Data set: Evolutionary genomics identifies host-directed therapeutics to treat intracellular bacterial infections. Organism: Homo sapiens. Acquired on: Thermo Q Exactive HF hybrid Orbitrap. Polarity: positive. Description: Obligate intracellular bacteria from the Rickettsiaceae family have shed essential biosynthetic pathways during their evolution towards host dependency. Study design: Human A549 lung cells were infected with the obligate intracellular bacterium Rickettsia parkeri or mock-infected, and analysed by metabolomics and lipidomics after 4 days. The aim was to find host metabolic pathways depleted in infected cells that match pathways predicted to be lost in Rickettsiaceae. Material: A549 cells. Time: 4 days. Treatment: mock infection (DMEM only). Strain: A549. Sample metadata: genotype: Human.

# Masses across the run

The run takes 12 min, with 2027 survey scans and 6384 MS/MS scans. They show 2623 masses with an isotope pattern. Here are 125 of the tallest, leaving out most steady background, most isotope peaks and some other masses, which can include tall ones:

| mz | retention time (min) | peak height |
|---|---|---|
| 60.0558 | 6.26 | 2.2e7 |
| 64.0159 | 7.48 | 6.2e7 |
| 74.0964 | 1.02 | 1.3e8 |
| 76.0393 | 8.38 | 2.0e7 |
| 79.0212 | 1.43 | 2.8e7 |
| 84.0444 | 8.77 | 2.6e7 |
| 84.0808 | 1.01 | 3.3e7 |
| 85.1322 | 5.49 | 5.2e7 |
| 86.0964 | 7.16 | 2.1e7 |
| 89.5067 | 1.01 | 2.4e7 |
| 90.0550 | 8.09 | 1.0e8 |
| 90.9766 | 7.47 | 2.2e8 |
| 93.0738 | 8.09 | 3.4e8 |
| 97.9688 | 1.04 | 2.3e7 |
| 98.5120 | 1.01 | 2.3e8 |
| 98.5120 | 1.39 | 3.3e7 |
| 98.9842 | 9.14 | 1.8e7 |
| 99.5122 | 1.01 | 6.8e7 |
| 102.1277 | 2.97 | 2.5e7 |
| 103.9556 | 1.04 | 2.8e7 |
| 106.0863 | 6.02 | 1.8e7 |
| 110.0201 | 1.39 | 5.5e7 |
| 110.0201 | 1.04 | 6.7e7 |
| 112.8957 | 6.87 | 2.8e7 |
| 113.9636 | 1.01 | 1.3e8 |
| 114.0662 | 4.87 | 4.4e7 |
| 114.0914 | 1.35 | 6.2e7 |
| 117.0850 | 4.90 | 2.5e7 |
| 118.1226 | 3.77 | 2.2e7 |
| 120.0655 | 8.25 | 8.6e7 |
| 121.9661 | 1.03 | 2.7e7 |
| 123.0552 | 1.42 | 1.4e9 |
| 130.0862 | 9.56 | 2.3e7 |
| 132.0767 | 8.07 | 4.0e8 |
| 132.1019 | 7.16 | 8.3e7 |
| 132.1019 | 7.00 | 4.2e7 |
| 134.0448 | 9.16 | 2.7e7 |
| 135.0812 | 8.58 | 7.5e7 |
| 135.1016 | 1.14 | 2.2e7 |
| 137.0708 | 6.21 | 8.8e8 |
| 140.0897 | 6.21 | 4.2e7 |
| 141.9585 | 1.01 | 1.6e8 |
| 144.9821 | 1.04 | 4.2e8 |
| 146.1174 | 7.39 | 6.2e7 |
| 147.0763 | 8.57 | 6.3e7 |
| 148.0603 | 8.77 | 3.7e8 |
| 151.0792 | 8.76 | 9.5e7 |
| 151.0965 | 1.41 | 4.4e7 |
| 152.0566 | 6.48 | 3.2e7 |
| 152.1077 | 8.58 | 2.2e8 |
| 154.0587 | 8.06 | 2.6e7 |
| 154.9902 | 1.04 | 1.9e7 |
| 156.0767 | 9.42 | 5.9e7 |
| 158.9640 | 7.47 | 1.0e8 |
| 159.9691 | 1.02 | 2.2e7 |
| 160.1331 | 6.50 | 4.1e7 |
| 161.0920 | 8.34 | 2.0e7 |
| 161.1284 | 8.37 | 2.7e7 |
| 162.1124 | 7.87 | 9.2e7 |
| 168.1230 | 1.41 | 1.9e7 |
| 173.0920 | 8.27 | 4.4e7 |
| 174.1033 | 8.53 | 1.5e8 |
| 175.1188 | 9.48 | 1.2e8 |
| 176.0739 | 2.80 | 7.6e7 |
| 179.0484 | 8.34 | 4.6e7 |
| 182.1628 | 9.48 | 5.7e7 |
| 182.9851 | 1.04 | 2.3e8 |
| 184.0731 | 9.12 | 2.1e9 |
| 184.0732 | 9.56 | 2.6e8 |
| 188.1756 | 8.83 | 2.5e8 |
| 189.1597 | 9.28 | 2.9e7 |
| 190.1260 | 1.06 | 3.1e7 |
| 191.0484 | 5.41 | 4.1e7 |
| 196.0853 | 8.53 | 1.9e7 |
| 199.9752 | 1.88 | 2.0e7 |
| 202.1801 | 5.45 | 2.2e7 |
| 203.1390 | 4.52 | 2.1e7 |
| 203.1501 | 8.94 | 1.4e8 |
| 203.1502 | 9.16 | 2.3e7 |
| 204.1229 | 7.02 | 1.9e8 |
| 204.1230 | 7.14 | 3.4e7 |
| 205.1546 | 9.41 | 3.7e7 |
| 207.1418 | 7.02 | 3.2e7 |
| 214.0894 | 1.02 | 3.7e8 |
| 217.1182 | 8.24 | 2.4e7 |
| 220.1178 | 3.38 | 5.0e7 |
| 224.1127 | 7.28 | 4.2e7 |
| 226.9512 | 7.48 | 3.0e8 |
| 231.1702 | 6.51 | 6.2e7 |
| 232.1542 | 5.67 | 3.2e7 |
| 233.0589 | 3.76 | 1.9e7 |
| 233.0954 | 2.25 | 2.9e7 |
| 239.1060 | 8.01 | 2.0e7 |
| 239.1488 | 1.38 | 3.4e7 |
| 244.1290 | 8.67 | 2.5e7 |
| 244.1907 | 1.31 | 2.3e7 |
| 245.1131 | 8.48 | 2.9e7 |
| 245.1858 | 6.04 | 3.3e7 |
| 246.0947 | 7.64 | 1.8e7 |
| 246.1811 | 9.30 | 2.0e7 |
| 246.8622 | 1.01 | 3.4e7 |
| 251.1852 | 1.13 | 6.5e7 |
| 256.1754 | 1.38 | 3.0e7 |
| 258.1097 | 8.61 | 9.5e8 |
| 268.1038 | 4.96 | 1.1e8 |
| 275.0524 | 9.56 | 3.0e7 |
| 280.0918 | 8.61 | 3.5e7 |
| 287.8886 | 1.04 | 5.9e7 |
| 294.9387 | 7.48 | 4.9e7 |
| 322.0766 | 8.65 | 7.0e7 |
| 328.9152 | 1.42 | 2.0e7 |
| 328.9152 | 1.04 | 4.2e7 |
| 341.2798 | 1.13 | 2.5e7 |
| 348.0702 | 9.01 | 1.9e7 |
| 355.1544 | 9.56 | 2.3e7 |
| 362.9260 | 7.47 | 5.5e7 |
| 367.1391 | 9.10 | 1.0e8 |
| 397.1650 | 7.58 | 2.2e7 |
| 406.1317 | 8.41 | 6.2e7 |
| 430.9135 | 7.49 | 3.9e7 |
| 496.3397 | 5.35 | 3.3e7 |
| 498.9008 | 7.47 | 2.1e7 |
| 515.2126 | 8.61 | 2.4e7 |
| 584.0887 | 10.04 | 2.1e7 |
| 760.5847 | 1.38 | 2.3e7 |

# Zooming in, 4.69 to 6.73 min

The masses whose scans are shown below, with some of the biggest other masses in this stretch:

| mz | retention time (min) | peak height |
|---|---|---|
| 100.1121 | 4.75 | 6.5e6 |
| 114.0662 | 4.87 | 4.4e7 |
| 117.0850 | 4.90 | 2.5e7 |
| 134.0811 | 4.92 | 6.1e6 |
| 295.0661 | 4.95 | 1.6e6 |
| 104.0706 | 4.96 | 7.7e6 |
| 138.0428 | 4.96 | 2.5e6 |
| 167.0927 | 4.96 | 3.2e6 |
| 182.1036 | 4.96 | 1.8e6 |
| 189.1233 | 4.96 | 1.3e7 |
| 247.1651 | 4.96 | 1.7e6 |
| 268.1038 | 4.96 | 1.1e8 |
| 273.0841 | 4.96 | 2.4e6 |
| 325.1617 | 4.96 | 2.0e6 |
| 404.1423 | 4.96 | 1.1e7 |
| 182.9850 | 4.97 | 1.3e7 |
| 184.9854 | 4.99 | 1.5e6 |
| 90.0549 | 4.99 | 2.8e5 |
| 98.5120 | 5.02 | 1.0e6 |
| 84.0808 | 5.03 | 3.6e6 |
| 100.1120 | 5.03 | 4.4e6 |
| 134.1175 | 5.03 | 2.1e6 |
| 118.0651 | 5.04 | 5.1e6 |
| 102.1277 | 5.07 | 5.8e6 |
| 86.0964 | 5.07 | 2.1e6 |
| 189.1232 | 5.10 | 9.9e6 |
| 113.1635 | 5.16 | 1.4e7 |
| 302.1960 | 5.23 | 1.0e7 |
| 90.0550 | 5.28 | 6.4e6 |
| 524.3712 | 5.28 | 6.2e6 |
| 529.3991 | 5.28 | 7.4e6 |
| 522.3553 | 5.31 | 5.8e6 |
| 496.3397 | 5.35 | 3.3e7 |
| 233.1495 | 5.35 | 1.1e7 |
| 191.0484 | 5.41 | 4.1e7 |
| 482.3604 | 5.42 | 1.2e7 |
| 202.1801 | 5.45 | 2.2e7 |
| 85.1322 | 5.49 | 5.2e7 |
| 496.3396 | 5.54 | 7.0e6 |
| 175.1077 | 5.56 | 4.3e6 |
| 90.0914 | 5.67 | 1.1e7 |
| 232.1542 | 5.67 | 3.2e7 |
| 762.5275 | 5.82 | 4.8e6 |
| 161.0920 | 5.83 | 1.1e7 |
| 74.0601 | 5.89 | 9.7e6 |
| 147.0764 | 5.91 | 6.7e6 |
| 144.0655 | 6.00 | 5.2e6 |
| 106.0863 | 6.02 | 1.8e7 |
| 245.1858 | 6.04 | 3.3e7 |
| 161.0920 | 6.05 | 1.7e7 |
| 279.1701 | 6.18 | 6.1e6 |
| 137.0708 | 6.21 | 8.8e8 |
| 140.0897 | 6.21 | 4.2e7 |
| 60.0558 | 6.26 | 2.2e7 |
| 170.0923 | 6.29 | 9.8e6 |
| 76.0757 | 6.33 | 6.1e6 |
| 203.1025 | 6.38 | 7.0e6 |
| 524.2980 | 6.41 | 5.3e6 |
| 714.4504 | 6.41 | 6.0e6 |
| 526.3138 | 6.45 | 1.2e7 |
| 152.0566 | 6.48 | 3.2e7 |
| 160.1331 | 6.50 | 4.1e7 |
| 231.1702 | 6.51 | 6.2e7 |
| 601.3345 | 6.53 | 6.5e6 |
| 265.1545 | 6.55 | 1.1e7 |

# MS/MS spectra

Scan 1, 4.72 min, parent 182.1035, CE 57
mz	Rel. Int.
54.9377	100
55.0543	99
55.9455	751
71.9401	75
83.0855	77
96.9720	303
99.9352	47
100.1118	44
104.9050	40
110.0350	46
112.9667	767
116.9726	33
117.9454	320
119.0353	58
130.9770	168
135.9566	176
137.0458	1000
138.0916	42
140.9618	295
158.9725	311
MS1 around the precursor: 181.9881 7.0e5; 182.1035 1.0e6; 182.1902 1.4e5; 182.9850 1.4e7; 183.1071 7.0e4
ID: Mass differences fit C2H7N to 137.0458. Low-mass fragments fit 137.0458 C5H5N4O+. No confident formula. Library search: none.

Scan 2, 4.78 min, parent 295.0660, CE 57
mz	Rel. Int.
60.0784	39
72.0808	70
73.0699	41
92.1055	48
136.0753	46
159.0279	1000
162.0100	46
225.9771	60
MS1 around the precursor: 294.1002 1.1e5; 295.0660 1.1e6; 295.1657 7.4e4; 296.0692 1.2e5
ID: Composition C10H8N8NaO2+; not identified further. This ion alone may not settle the call. (p = 0.96).
Peak formulas, by exact mass: 159.0279: C5H4N4NaO+

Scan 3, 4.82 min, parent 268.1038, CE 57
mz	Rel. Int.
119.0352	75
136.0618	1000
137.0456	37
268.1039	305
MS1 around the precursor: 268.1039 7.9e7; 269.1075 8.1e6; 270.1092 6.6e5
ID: Putatively Adenosine (C10H13N5O4, [M+H]+): Nc1ncnc2c1ncn2C1OC(CO)C(O)C1O.
Peak formulas, by exact mass: 268.1039: C10H14N5O4+ (precursor); 137.0456: C5H5N4O+; 136.0618: C5H6N5+ protonated adenine; 119.0352: C5H3N4+

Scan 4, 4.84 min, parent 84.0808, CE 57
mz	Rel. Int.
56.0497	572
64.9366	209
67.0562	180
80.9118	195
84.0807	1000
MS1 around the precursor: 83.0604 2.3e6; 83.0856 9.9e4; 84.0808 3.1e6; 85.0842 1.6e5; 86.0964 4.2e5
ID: Composition C5H10N+; not identified further.

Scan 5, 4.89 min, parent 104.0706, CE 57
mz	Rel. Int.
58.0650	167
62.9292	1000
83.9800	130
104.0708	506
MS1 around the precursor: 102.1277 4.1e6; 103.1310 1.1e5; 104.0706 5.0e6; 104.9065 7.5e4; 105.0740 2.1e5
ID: Ion C4H10NO2+, likely [M+H]+ of C4H9NO2; structure open. Much of the strong signal is not assigned to this ion.

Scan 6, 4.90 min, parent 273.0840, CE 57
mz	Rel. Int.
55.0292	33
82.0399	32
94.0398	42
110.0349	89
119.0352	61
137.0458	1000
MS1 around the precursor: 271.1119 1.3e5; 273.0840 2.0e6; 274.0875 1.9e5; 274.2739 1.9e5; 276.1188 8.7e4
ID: Composition C10H9N8O2+; not identified further. (p = 0.98). Likely class: Imidazopyrimidines.
Peak formulas, by exact mass: 137.0458: C5H5N4O+; 119.0352: C5H3N4+; 110.0349: C4H4N3O+; 94.0398: C4H4N3+

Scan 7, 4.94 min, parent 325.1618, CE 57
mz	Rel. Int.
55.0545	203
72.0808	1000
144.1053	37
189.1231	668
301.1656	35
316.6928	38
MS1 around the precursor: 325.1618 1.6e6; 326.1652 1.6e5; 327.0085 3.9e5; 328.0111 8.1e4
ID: Tentatively Valacyclovir, CC(C)C(N)C(=O)OCCOCn1cnc2c(O)nc(N)nc21 (C13H20N6O4, [M+H]+). (p = 0.57). Likely class: Carboxylic acids and derivatives.
Structure candidates for C13H20N6O4 [M+H]+, most likely first: Valacyclovir, CC(C)C(N)C(=O)OCCOCn1cnc2c(O)nc(N)nc21: 0.57; CC(C)C(N)C(=O)OCCOCn1c(N)nc2nc[nH]c2c1=O: 0.04; other: 0.39
Peak formulas, by exact mass: 189.1231: C8H17N2O3+; 72.0808: C4H10N+; 55.0545: C4H7+

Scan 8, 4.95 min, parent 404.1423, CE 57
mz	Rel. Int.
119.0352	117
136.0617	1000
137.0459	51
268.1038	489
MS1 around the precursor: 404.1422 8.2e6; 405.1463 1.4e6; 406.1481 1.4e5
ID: Ranked ion formulas (unconfirmed): C15H18N9O5+ 0.81. Top candidate: [M+H]+ of C15H17N9O5. If C15H18N9O5+: assigned ions: 268.1038 C10H14N5O4+, 137.0459 C5H5N4O+, 136.0617 C5H6N5+, 119.0352 C5H3N4+. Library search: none.

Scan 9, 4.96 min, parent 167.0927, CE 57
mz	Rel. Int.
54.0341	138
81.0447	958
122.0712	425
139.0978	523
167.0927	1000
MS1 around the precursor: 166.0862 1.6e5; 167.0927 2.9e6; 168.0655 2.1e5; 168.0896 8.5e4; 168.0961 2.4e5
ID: Composition C7H11N4O+; not identified further. (p = 1.00).
Peak formulas, by exact mass: 167.0927: C7H11N4O+ (precursor); 139.0978: C6H11N4+; 122.0712: C6H8N3+; 81.0447: C4H5N2+; 54.0341: C3H4N+

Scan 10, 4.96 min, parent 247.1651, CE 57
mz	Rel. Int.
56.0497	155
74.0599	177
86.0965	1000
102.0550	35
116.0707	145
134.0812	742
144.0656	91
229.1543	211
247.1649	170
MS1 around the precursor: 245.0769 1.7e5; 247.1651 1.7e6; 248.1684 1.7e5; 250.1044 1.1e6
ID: Ion C11H23N2O4+, likely [M+H]+ of C11H22N2O4; structure open. (p = 1.00). Likely class: Carboxylic acids and derivatives.
Structure candidates for C11H22N2O4 [M+H]+, most likely first: CCC(C)C(N)C(=O)NC(C(=O)OC)C(C)O (in silico): 0.10; other: 0.90
Peak formulas, by exact mass: 247.1649: C11H23N2O4+ (precursor); 229.1543: C11H21N2O3+; 144.0656: C6H10NO3+; 134.0812: C5H12NO3+; 116.0707: C5H10NO2+; 86.0965: C5H12N+; 74.0599: C3H8NO+; 56.0497: C3H6N+

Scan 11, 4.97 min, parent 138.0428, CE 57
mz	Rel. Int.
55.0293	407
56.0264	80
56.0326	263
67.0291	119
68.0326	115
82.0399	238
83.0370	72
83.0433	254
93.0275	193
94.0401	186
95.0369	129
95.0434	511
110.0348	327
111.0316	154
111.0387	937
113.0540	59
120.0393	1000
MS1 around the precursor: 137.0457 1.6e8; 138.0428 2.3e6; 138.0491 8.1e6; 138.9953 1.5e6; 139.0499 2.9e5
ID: Low-mass fragments fit 110.0348 C4H4N3O+, 94.0401 C4H4N3+, 82.0399 C3H4N3+, 67.0291 C3H3N2+, 55.0293 C2H3N2+. No confident formula. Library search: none. The spectrum may be mixed.

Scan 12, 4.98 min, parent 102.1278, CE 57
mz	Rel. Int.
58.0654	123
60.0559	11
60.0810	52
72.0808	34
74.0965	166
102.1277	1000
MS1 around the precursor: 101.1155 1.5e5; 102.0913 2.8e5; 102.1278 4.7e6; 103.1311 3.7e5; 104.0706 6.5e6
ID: Composition C6H16N+; not identified further. (p = 1.00). Likely class: Organonitrogen compounds.
Peak formulas, by exact mass: 102.1277: C6H16N+ (precursor); 74.0965: C4H12N+; 72.0808: C4H10N+; 60.0810: C3H10N+; 58.0654: C3H8N+

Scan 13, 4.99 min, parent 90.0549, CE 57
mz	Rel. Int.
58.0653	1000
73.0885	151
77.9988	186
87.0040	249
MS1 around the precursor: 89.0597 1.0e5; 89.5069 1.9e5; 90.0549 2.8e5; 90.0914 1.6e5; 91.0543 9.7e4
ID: Composition C3H8NO2+; not identified further.

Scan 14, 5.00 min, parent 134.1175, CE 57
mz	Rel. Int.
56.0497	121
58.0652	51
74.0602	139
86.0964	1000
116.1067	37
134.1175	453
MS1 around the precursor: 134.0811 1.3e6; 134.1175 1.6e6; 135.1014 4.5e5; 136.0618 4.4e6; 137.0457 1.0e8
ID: Composition C6H16NO2+; not identified further. (p = 1.00). Likely class: Organonitrogen compounds.
Peak formulas, by exact mass: 134.1175: C6H16NO2+ (precursor); 86.0964: C5H12N+; 74.0602: C3H8NO+; 58.0652: C3H8N+; 56.0497: C3H6N+

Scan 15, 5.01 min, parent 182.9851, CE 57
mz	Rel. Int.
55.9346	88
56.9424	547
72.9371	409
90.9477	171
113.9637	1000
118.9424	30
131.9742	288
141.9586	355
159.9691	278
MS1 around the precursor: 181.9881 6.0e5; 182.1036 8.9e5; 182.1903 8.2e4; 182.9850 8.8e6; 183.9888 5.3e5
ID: Reads as inorganic or metal-containing ion. (p = 0.80)

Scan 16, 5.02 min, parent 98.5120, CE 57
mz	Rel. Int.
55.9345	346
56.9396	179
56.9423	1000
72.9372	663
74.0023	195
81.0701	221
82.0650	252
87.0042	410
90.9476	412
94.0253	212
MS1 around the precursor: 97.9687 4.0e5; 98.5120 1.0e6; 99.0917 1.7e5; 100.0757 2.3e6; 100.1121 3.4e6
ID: No confident formula. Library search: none.

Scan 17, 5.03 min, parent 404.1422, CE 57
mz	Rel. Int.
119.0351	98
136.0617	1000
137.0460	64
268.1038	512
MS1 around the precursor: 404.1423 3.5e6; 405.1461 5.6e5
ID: Ranked ion formulas (unconfirmed): C15H18N9O5+ 0.71. Top candidate: [M+H]+ of C15H17N9O5. If C15H18N9O5+: fragment formulas: 268.1038 C10H14N5O4+, 137.0460 C5H5N4O+, 136.0617 C5H6N5+, 119.0351 C5H3N4+. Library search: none.

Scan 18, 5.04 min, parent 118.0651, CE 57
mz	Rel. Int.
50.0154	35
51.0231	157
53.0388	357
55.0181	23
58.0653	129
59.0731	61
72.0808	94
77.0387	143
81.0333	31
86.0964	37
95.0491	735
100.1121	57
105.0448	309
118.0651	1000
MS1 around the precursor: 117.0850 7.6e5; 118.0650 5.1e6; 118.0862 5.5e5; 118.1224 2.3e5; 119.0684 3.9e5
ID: Composition C8H8N+; not identified further.

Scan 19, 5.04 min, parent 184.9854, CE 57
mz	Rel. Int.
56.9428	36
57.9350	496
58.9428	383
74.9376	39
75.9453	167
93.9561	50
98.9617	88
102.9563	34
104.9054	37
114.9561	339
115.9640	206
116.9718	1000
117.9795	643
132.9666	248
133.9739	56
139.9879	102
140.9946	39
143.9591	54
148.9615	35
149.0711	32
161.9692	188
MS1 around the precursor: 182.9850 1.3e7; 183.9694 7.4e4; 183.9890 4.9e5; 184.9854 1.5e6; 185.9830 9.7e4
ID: Reads as inorganic or metal-containing ion. (p = 0.80)

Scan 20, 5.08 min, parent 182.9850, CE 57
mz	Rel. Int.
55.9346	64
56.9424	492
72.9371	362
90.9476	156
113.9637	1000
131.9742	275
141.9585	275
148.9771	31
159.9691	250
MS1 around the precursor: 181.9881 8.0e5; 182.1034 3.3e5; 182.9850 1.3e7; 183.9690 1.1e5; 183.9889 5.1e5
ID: Reads as inorganic or metal-containing ion. (p = 0.80)

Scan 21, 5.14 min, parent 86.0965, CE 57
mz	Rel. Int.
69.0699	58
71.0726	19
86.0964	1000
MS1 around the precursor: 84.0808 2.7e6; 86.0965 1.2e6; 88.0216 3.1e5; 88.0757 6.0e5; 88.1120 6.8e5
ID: Composition C5H12N+; not identified further. A better scan would help confirm this. (p = 0.98).
Peak formulas, by exact mass: 86.0964: C5H12N+ (precursor); 69.0699: C5H9+

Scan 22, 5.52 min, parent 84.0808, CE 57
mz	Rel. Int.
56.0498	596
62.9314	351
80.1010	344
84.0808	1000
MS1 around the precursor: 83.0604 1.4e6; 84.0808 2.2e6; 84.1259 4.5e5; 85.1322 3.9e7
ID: Ion C5H10N+, likely [M+H]+ of C5H9N; structure open.

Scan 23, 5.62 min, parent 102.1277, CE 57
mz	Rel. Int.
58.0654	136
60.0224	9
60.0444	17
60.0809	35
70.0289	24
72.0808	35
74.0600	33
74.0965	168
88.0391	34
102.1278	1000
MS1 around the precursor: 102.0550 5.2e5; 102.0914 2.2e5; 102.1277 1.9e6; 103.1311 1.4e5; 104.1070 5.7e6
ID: [M+H]+ of C6H15N, probably Triethylamine, CCN(CC)CC. (p = 0.74). Likely class: Organonitrogen compounds.
Structure candidates for C6H15N [M+H]+, most likely first: Triethylamine, CCN(CC)CC: 0.74; other: 0.26
Peak formulas, by exact mass: 102.1278: C6H16N+ (precursor); 74.0965: C4H12N+; 72.0808: C4H10N+; 60.0809: C3H10N+; 58.0654: C3H8N+

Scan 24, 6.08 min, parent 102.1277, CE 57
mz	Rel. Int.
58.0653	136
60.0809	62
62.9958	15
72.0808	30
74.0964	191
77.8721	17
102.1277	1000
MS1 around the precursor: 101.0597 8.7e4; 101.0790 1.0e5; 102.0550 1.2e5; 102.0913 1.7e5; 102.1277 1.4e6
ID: Composition C6H16N+; not identified further. (p = 1.00). Likely class: Organonitrogen compounds.
Peak formulas, by exact mass: 102.1277: C6H16N+ (precursor); 74.0964: C4H12N+; 72.0808: C4H10N+; 60.0809: C3H10N+; 58.0653: C3H8N+

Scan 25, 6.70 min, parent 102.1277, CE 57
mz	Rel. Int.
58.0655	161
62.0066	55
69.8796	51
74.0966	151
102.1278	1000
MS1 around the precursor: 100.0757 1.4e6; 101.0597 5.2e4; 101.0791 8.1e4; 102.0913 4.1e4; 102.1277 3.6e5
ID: Ion C6H16N+, likely [M+H]+ of C6H15N; structure open. (p = 0.77). Likely class: Organonitrogen compounds.
Structure candidates for C6H15N [M+H]+, most likely first: Triethylamine, CCN(CC)CC: 0.39; hexylamine, CCCCCCN: 0.18; 1,3-Dimethylbutylamine, CC(C)CC(C)N: 0.04; other: 0.39
Peak formulas, by exact mass: 102.1278: C6H16N+ (precursor); 74.0966: C4H12N+; 58.0655: C3H8N+

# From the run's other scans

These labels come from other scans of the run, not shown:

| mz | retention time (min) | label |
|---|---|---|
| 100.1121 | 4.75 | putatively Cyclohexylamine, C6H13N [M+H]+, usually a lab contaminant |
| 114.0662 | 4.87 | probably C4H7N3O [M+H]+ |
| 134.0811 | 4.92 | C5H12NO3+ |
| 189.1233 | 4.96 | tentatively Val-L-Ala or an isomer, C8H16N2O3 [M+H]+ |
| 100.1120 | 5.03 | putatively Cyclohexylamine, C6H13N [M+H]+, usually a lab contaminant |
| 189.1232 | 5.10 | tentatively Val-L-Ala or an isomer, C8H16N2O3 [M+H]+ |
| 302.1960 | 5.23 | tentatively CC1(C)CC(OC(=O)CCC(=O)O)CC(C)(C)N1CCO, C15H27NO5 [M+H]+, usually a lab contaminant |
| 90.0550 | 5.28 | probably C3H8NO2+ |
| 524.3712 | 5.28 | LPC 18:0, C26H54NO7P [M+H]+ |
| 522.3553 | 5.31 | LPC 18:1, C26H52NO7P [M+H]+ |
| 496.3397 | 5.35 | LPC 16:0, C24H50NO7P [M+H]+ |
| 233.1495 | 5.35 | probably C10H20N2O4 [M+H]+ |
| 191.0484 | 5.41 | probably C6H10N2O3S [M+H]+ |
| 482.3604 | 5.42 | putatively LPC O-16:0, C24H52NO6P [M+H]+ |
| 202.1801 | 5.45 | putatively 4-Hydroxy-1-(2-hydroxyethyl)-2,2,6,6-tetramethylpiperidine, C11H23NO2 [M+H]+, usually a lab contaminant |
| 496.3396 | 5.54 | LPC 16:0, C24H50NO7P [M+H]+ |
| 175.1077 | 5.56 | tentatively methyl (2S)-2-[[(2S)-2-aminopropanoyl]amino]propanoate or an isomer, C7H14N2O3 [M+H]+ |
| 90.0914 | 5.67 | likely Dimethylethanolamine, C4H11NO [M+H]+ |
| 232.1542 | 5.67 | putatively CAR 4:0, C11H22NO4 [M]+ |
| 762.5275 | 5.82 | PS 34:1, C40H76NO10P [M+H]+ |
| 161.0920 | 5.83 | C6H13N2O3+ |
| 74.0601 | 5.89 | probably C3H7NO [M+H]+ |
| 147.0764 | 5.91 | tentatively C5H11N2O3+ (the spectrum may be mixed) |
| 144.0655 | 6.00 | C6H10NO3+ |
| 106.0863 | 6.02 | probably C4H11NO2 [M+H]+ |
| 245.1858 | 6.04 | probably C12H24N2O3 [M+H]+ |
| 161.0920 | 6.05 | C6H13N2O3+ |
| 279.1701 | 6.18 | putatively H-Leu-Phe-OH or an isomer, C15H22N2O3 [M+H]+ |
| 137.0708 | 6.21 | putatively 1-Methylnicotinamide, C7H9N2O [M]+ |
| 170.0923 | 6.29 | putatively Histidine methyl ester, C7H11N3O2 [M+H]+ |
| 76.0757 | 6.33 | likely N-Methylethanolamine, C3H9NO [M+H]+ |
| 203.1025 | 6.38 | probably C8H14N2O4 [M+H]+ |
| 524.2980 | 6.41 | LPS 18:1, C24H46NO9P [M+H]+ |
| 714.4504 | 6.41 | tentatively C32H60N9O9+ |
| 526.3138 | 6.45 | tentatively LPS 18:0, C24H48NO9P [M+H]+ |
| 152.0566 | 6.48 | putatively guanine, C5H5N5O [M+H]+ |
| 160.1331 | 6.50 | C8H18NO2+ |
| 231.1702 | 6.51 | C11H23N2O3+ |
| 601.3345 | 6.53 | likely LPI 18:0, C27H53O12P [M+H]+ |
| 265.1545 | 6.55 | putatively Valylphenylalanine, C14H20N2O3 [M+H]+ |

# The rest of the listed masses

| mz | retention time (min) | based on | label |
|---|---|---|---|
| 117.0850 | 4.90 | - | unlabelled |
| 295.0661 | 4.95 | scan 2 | probably C10H8N8NaO2+ |
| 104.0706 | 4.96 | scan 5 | probably C4H9NO2 [M+H]+ (the spectrum may be mixed) |
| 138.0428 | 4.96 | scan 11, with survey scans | probably an isotope peak of 137.0457 |
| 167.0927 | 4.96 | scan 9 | C7H11N4O+ |
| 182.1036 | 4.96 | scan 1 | unlabelled |
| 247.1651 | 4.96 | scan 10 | probably C11H22N2O4 [M+H]+ |
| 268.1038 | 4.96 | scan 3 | putatively Adenosine, C10H13N5O4 [M+H]+ |
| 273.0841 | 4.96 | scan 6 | C10H9N8O2+ |
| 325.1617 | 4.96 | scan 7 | tentatively Valacyclovir, C13H20N6O4 [M+H]+ |
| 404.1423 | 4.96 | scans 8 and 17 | unlabelled |
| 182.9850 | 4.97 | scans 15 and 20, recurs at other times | probably an inorganic or metal-containing ion (perhaps background, or a peak's tail) |
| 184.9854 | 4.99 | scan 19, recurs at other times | probably an inorganic or metal-containing ion (perhaps background, or a peak's tail) |
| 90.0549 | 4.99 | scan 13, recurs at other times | probably C3H8NO2+ (perhaps background, or a peak's tail) |
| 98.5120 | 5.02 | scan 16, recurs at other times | unlabelled (perhaps background, or a peak's tail) |
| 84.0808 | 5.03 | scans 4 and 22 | probably C5H9N [M+H]+ |
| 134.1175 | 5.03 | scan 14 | C6H16NO2+ |
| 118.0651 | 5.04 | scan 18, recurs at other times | probably C8H8N+ (perhaps background, or a peak's tail) |
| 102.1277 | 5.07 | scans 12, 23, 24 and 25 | likely Triethylamine, C6H15N [M+H]+, usually a lab contaminant |
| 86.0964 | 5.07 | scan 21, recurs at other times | probably C5H12N+ (perhaps background, or a peak's tail) |
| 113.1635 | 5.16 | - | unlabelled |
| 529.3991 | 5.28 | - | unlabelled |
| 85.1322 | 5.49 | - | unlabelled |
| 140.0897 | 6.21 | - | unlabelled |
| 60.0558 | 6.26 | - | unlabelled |